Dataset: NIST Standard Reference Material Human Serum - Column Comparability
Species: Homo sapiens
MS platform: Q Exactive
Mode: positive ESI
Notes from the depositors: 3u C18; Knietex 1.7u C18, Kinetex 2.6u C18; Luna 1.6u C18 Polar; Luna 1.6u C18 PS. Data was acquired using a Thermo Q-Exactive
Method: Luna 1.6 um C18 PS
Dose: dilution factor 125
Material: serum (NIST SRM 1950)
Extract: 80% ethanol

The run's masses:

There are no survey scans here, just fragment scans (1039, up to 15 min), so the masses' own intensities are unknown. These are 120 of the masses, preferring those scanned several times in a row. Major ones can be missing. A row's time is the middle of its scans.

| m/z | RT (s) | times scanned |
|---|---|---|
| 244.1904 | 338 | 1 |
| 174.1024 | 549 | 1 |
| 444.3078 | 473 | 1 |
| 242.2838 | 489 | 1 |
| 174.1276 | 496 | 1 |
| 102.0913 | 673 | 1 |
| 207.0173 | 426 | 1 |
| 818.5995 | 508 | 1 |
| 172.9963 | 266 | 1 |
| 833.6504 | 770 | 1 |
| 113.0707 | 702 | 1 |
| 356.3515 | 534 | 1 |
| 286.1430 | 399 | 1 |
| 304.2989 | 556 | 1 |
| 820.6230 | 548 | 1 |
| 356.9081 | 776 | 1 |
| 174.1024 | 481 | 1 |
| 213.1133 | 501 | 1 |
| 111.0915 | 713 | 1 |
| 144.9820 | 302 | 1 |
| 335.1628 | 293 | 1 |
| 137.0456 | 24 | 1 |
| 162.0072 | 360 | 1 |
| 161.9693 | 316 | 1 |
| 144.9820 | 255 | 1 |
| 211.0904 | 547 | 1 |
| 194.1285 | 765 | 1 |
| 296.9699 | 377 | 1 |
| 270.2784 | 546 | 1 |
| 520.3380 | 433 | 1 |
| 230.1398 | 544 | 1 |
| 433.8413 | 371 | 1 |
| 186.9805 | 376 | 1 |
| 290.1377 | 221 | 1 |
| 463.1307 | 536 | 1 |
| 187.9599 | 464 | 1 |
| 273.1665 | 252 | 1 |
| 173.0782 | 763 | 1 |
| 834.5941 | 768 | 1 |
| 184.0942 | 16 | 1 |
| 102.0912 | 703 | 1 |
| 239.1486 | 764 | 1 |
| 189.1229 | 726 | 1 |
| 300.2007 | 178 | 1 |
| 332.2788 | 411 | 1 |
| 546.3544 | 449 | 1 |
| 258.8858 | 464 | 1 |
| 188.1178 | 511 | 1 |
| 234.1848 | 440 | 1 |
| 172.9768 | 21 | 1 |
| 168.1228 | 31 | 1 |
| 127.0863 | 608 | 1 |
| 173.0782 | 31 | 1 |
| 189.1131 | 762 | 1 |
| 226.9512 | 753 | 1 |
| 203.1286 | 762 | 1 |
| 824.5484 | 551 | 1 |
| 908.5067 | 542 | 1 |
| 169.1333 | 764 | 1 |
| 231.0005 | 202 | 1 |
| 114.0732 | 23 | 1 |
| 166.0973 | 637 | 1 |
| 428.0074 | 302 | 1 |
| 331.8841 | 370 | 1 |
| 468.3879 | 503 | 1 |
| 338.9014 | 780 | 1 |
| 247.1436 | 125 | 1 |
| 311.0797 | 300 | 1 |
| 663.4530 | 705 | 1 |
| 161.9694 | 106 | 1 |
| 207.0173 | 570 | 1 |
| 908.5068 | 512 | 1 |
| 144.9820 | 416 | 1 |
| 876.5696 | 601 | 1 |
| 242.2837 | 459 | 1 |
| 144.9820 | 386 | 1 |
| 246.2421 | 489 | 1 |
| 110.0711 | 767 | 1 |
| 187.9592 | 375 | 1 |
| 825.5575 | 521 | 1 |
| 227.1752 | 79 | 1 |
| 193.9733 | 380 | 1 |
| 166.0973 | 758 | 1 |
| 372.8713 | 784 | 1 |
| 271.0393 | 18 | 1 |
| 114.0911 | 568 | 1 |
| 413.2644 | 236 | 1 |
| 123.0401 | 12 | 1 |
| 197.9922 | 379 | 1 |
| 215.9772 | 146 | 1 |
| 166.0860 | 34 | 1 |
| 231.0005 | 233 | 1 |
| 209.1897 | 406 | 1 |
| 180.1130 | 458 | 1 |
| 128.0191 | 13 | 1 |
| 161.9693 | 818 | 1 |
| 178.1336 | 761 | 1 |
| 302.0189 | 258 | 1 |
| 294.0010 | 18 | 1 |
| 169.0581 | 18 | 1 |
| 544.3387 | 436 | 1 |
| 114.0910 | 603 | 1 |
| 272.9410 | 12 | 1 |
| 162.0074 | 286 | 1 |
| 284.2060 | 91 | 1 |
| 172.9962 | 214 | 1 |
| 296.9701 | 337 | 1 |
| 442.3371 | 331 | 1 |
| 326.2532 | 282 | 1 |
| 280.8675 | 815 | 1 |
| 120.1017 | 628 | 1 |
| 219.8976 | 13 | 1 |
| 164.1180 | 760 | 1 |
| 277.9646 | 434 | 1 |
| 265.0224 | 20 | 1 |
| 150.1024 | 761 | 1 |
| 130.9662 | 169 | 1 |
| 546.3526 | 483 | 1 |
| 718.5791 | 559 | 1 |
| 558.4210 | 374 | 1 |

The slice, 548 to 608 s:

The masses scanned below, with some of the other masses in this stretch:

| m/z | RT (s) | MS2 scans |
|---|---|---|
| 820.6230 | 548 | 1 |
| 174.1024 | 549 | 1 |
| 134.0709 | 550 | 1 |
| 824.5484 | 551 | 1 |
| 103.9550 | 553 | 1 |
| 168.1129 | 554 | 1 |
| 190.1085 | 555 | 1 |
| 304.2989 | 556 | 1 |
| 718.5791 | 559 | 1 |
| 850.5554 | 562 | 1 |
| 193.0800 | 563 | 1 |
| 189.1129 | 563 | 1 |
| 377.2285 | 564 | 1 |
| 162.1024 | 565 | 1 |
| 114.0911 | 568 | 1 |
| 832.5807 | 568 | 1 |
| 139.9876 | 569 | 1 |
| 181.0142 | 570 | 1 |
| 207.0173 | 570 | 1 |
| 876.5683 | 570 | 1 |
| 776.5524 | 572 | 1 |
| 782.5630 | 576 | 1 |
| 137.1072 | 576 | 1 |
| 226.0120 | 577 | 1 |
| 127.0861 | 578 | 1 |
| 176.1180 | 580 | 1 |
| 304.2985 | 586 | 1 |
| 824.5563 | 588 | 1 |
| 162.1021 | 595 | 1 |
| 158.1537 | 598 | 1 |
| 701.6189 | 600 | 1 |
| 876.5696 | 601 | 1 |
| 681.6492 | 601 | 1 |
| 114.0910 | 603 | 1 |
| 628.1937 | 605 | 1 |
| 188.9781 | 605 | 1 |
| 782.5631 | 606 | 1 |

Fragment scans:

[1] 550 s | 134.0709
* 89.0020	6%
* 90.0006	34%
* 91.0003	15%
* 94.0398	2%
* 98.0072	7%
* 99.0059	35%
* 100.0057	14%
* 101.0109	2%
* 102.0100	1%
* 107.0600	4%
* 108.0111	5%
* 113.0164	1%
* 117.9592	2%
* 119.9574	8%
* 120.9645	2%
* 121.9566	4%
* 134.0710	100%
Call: Composition C7H8N3+; not identified further. A better scan would help confirm this.

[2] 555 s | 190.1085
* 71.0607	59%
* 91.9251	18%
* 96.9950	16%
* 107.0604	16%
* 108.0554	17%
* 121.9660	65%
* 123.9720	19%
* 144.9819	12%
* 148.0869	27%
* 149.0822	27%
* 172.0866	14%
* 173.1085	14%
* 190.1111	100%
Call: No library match. No formula scored well.

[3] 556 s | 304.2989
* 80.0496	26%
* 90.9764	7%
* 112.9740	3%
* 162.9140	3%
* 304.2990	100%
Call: Composition C21H38N+; not identified further. Estimated probability 1.00. Likely class: Pyridines and derivatives.
Annotated peaks: 80.0496 C5H6N+ | 304.2990 C21H38N+ (precursor)

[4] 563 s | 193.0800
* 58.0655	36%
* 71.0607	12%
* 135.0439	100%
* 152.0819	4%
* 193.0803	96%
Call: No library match. No formula scored well.

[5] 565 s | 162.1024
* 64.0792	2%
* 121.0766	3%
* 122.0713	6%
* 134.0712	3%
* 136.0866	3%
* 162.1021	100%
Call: Composition C9H12N3+; not identified further. Estimated probability 0.99.
Annotated peaks: 121.0766 C7H9N2+ (C2H3N lost) | 122.0713 C6H8N3+ (C3H4 lost) | 134.0712 C7H8N3+ (C2H4 lost) | 136.0866 C7H10N3+ (C2H2 lost) | 162.1021 C9H12N3+ (precursor)

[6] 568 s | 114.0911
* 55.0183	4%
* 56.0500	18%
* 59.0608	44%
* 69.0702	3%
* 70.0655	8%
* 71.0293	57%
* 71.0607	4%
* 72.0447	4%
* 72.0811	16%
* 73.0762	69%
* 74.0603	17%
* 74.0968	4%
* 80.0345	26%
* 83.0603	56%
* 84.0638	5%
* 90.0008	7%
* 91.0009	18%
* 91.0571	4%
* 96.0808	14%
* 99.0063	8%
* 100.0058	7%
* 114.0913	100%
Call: Likely formula C6H11NO ([M+H]+, ion C6H12NO+). Much of the strong signal is not assigned to this ion.

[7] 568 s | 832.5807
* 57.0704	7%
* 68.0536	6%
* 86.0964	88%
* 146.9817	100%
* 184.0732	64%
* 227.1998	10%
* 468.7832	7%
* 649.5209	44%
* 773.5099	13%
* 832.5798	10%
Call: Likely formula C46H84NO8P ([M+Na]+, ion C46H84NNaO8P+). Estimated probability 0.94. Likely class: Glycerophospholipids.
Annotated peaks: 57.0704 C4H9+ | 86.0964 C5H12N+ | 146.9817 C2H5NaO4P+ | 227.1998 C14H27O2+ | 649.5209 C43H69O4+ | 773.5099 C43H75NaO8P+ (C3H9N lost) | 832.5798 C46H84NNaO8P+ (precursor)

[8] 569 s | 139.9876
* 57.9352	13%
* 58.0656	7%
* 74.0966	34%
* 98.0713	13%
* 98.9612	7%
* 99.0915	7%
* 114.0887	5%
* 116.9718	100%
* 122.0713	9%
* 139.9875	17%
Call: Reads as nickel adduct ion (NiC4H6N2+). Estimated probability 0.60.

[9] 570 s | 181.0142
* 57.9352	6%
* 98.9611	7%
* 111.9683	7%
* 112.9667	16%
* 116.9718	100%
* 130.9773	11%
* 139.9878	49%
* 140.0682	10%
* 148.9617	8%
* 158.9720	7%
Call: Reads as inorganic or metal-containing ion. Estimated probability 0.80.

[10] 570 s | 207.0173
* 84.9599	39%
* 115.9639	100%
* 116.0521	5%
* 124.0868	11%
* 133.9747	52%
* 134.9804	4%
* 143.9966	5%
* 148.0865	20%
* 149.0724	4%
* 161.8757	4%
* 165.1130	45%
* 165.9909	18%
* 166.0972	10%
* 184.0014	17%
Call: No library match. No formula scored well.

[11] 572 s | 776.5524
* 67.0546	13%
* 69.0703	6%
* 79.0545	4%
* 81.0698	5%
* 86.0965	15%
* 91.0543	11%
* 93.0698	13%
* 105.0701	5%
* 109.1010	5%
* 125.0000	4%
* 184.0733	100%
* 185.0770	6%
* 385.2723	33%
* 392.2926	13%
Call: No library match. No formula scored well.

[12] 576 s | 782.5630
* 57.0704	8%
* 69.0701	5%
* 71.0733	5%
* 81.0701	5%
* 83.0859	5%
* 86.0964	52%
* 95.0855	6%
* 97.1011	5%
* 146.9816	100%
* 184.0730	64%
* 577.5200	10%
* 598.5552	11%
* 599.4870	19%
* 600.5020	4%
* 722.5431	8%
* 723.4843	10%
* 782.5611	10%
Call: Likely formula C42H82NO8P ([M+Na]+, ion C42H82NNaO8P+). Estimated probability 0.72. Likely class: Glycerophospholipids.
Annotated peaks: 57.0704 C4H9+ | 69.0701 C5H9+ | 81.0701 C6H9+ | 83.0859 C6H11+ | 86.0964 C5H12N+ | 95.0855 C7H11+ | 97.1011 C7H13+ | 146.9816 C2H5NaO4P+ | 577.5200 C37H69O4+ | 722.5431 C40H78NNaO6P+ (C2H4O2 lost) | 782.5611 C42H82NNaO8P+ (precursor)

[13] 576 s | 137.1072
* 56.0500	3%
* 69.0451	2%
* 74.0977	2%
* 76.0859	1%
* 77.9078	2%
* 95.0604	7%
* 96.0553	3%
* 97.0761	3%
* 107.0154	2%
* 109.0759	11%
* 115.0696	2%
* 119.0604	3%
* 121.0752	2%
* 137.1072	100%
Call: Likely formula C8H12N2 ([M+H]+, ion C8H13N2+). Estimated probability 0.92.
Annotated peaks: 56.0500 C3H6N+ (C5H7N lost) | 69.0451 C3H5N2+ (C5H8 lost) | 95.0604 C5H7N2+ (C3H6 lost) | 97.0761 C5H9N2+ (C3H4 lost) | 109.0759 C6H9N2+ (C2H4 lost) | 121.0752 C7H9N2+ (CH4 lost) | 137.1072 C8H13N2+ (precursor)
Ranked candidates for C8H12N2 [M+H]+: 2-ethyl-3,5-dimethylpyrazine, CCc1ncc(C)nc1C (22%) | 2-Methyl-3-propylpyrazine, CCCc1nccnc1C (12%) | 2-Methyl-5-propylpyrazine, CCCc1cnc(C)cn1 (4%) | none of these (62%)

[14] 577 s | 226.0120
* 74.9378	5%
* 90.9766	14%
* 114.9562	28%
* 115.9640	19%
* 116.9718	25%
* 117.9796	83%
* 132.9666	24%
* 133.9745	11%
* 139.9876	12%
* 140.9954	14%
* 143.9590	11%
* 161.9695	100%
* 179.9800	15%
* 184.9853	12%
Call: Reads as inorganic or metal-containing ion. Estimated probability 0.80.

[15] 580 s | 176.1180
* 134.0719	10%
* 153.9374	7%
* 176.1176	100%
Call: Likely formula C10H13N3 ([M+H]+, ion C10H14N3+). A better scan would help confirm this. Estimated probability 0.86.
Annotated peaks: 134.0719 C7H8N3+ (C3H6 lost) | 176.1176 C10H14N3+ (precursor)
Ranked candidates for C10H13N3 [M+H]+: 2,4,5-trimethyl-5,6-dihydropyrido[2,3-d]pyrimidine, Cc1nc(C)c2c(n1)N=CCC2C (11%) | 8-propan-2-yl-3,4-dihydropyrido[2,3-b]pyrazine, CC(C)c1ccnc2c1N=CCN2 (6%) | 5-(3,4-dihydro-2H-pyrrol-5-yl)-6-methylpyridin-2-amine, Cc1nc(N)ccc1C1=NCCC1 (5%) | none of these (78%)

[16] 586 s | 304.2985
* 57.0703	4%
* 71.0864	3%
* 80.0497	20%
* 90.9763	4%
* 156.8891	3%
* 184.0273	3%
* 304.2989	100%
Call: [M]+ of C21H38N; probably Cetylpyridinium, CCCCCCCCCCCCCCCC[n+]1ccccc1 or a near isomer. Estimated probability 0.78.
Annotated peaks: 57.0703 C4H9+ | 71.0864 C5H11+ | 80.0497 C5H6N+ | 304.2989 C21H38N+ (precursor)

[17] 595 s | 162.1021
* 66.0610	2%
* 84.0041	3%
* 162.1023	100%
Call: Composition C9H12N3+; not identified further. A better scan would help confirm this.

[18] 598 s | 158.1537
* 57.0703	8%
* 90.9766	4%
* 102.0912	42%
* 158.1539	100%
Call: Likely formula C9H19NO ([M+H]+, ion C9H20NO+). Estimated probability 0.97.
Annotated peaks: 57.0703 C4H9+ | 102.0912 C5H12NO+ (C4H8 lost) | 158.1539 C9H20NO+ (precursor)

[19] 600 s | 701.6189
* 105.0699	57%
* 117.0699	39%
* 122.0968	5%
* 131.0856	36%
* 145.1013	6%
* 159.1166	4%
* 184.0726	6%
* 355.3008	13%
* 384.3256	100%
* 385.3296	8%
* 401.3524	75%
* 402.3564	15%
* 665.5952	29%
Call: Tentatively CCCCCCC(O)CCCCCCCCCCC(=O)NCc1cccc(CNC(=O)CCCCCCCCCCC(O)CCCCCC)c1 or a related isomer (C44H80N2O4, [M+H]+). Estimated probability 0.52.
Annotated peaks: 105.0699 C8H9+ | 117.0699 C9H9+ | 122.0968 C8H12N+ | 131.0856 C10H11+ | 145.1013 C11H13+ | 159.1166 C12H15+ | 355.3008 C25H39O+ | 384.3256 C26H42NO+ | 401.3524 C26H45N2O+ | 665.5952 C44H77N2O2+ (2 H2O lost)

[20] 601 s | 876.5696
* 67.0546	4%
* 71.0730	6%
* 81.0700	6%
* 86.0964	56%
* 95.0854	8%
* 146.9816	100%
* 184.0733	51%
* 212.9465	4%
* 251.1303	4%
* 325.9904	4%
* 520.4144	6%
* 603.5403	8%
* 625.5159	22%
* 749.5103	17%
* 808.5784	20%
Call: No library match. No formula scored well.

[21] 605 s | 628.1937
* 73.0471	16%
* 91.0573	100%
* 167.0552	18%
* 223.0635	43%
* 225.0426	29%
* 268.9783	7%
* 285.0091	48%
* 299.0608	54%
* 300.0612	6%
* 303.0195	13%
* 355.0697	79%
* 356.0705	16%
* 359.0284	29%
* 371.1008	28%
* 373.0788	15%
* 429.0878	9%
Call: Reads as siloxane background ion. Estimated probability 0.95.

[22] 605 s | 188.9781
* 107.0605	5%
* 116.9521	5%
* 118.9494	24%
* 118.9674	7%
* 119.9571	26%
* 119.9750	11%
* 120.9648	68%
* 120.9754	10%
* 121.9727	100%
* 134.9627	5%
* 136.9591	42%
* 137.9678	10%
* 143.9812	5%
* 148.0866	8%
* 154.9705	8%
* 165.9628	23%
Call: Reads as inorganic or metal-containing ion. Estimated probability 0.80.

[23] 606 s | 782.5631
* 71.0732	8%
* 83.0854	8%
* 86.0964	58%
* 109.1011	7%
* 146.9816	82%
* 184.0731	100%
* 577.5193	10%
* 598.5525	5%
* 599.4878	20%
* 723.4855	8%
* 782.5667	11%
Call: Composition C42H82NNaO8P+; not identified further. Estimated probability 0.95.
Annotated peaks: 83.0854 C6H11+ | 86.0964 C5H12N+ | 109.1011 C8H13+ | 146.9816 C2H5NaO4P+ | 577.5193 C37H69O4+ | 598.5525 C38H73NNaO2+ | 782.5667 C42H82NNaO8P+ (precursor)

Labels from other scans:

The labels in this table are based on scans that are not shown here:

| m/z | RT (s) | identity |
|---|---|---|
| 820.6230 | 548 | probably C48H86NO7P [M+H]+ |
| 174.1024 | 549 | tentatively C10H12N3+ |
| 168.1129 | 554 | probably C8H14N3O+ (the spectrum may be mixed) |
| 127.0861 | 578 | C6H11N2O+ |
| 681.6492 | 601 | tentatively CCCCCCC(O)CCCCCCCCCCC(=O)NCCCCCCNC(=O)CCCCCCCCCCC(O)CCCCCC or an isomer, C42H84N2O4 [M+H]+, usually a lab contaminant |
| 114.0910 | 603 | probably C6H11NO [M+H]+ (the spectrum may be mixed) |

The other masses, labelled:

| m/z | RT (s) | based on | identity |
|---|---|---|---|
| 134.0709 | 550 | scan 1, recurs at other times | probably C7H8N3+ (perhaps background, or a peak's tail) |
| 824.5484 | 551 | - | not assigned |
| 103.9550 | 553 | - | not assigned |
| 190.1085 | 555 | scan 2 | not assigned |
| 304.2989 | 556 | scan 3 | C21H38N+ |
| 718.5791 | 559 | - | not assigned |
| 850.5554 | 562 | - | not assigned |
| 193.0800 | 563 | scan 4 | not assigned |
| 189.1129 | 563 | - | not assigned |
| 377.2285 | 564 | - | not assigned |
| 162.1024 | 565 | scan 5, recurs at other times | C9H12N3+ (perhaps background, or a peak's tail) |
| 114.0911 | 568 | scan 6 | probably C6H11NO [M+H]+ (the spectrum may be mixed) |
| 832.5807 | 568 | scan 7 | probably C46H84NO8P [M+Na]+ |
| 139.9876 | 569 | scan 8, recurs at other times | probably a nickel adduct ion (perhaps background, or a peak's tail) |
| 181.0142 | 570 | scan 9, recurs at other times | probably an inorganic or metal-containing ion (perhaps background, or a peak's tail) |
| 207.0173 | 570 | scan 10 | not assigned |
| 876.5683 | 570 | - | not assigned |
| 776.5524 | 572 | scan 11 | not assigned |
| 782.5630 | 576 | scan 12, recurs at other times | probably C42H82NO8P [M+Na]+ (perhaps background, or a peak's tail) |
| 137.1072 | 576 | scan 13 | probably C8H12N2 [M+H]+ |
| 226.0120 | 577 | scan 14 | probably an inorganic or metal-containing ion |
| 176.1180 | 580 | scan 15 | probably C10H13N3 [M+H]+ |
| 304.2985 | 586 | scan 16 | likely Cetylpyridinium or an isomer, C21H38N [M]+, usually a lab contaminant |
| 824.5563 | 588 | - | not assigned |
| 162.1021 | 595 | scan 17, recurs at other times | probably C9H12N3+ (perhaps background, or a peak's tail) |
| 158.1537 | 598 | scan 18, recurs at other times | probably C9H19NO [M+H]+ (perhaps background, or a peak's tail) |
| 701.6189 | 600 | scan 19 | tentatively CCCCCCC(O)CCCCCCCCCCC(=O)NCc1cccc(CNC(=O)CCCCCCCCCCC(O)CCCCCC)c1 or an isomer, C44H80N2O4 [M+H]+, usually a lab contaminant |
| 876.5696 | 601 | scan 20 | not assigned |
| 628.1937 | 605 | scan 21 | probably a siloxane background ion |
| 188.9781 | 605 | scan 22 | probably an inorganic or metal-containing ion |
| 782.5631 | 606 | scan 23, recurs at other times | C42H82NNaO8P+ (perhaps background, or a peak's tail) |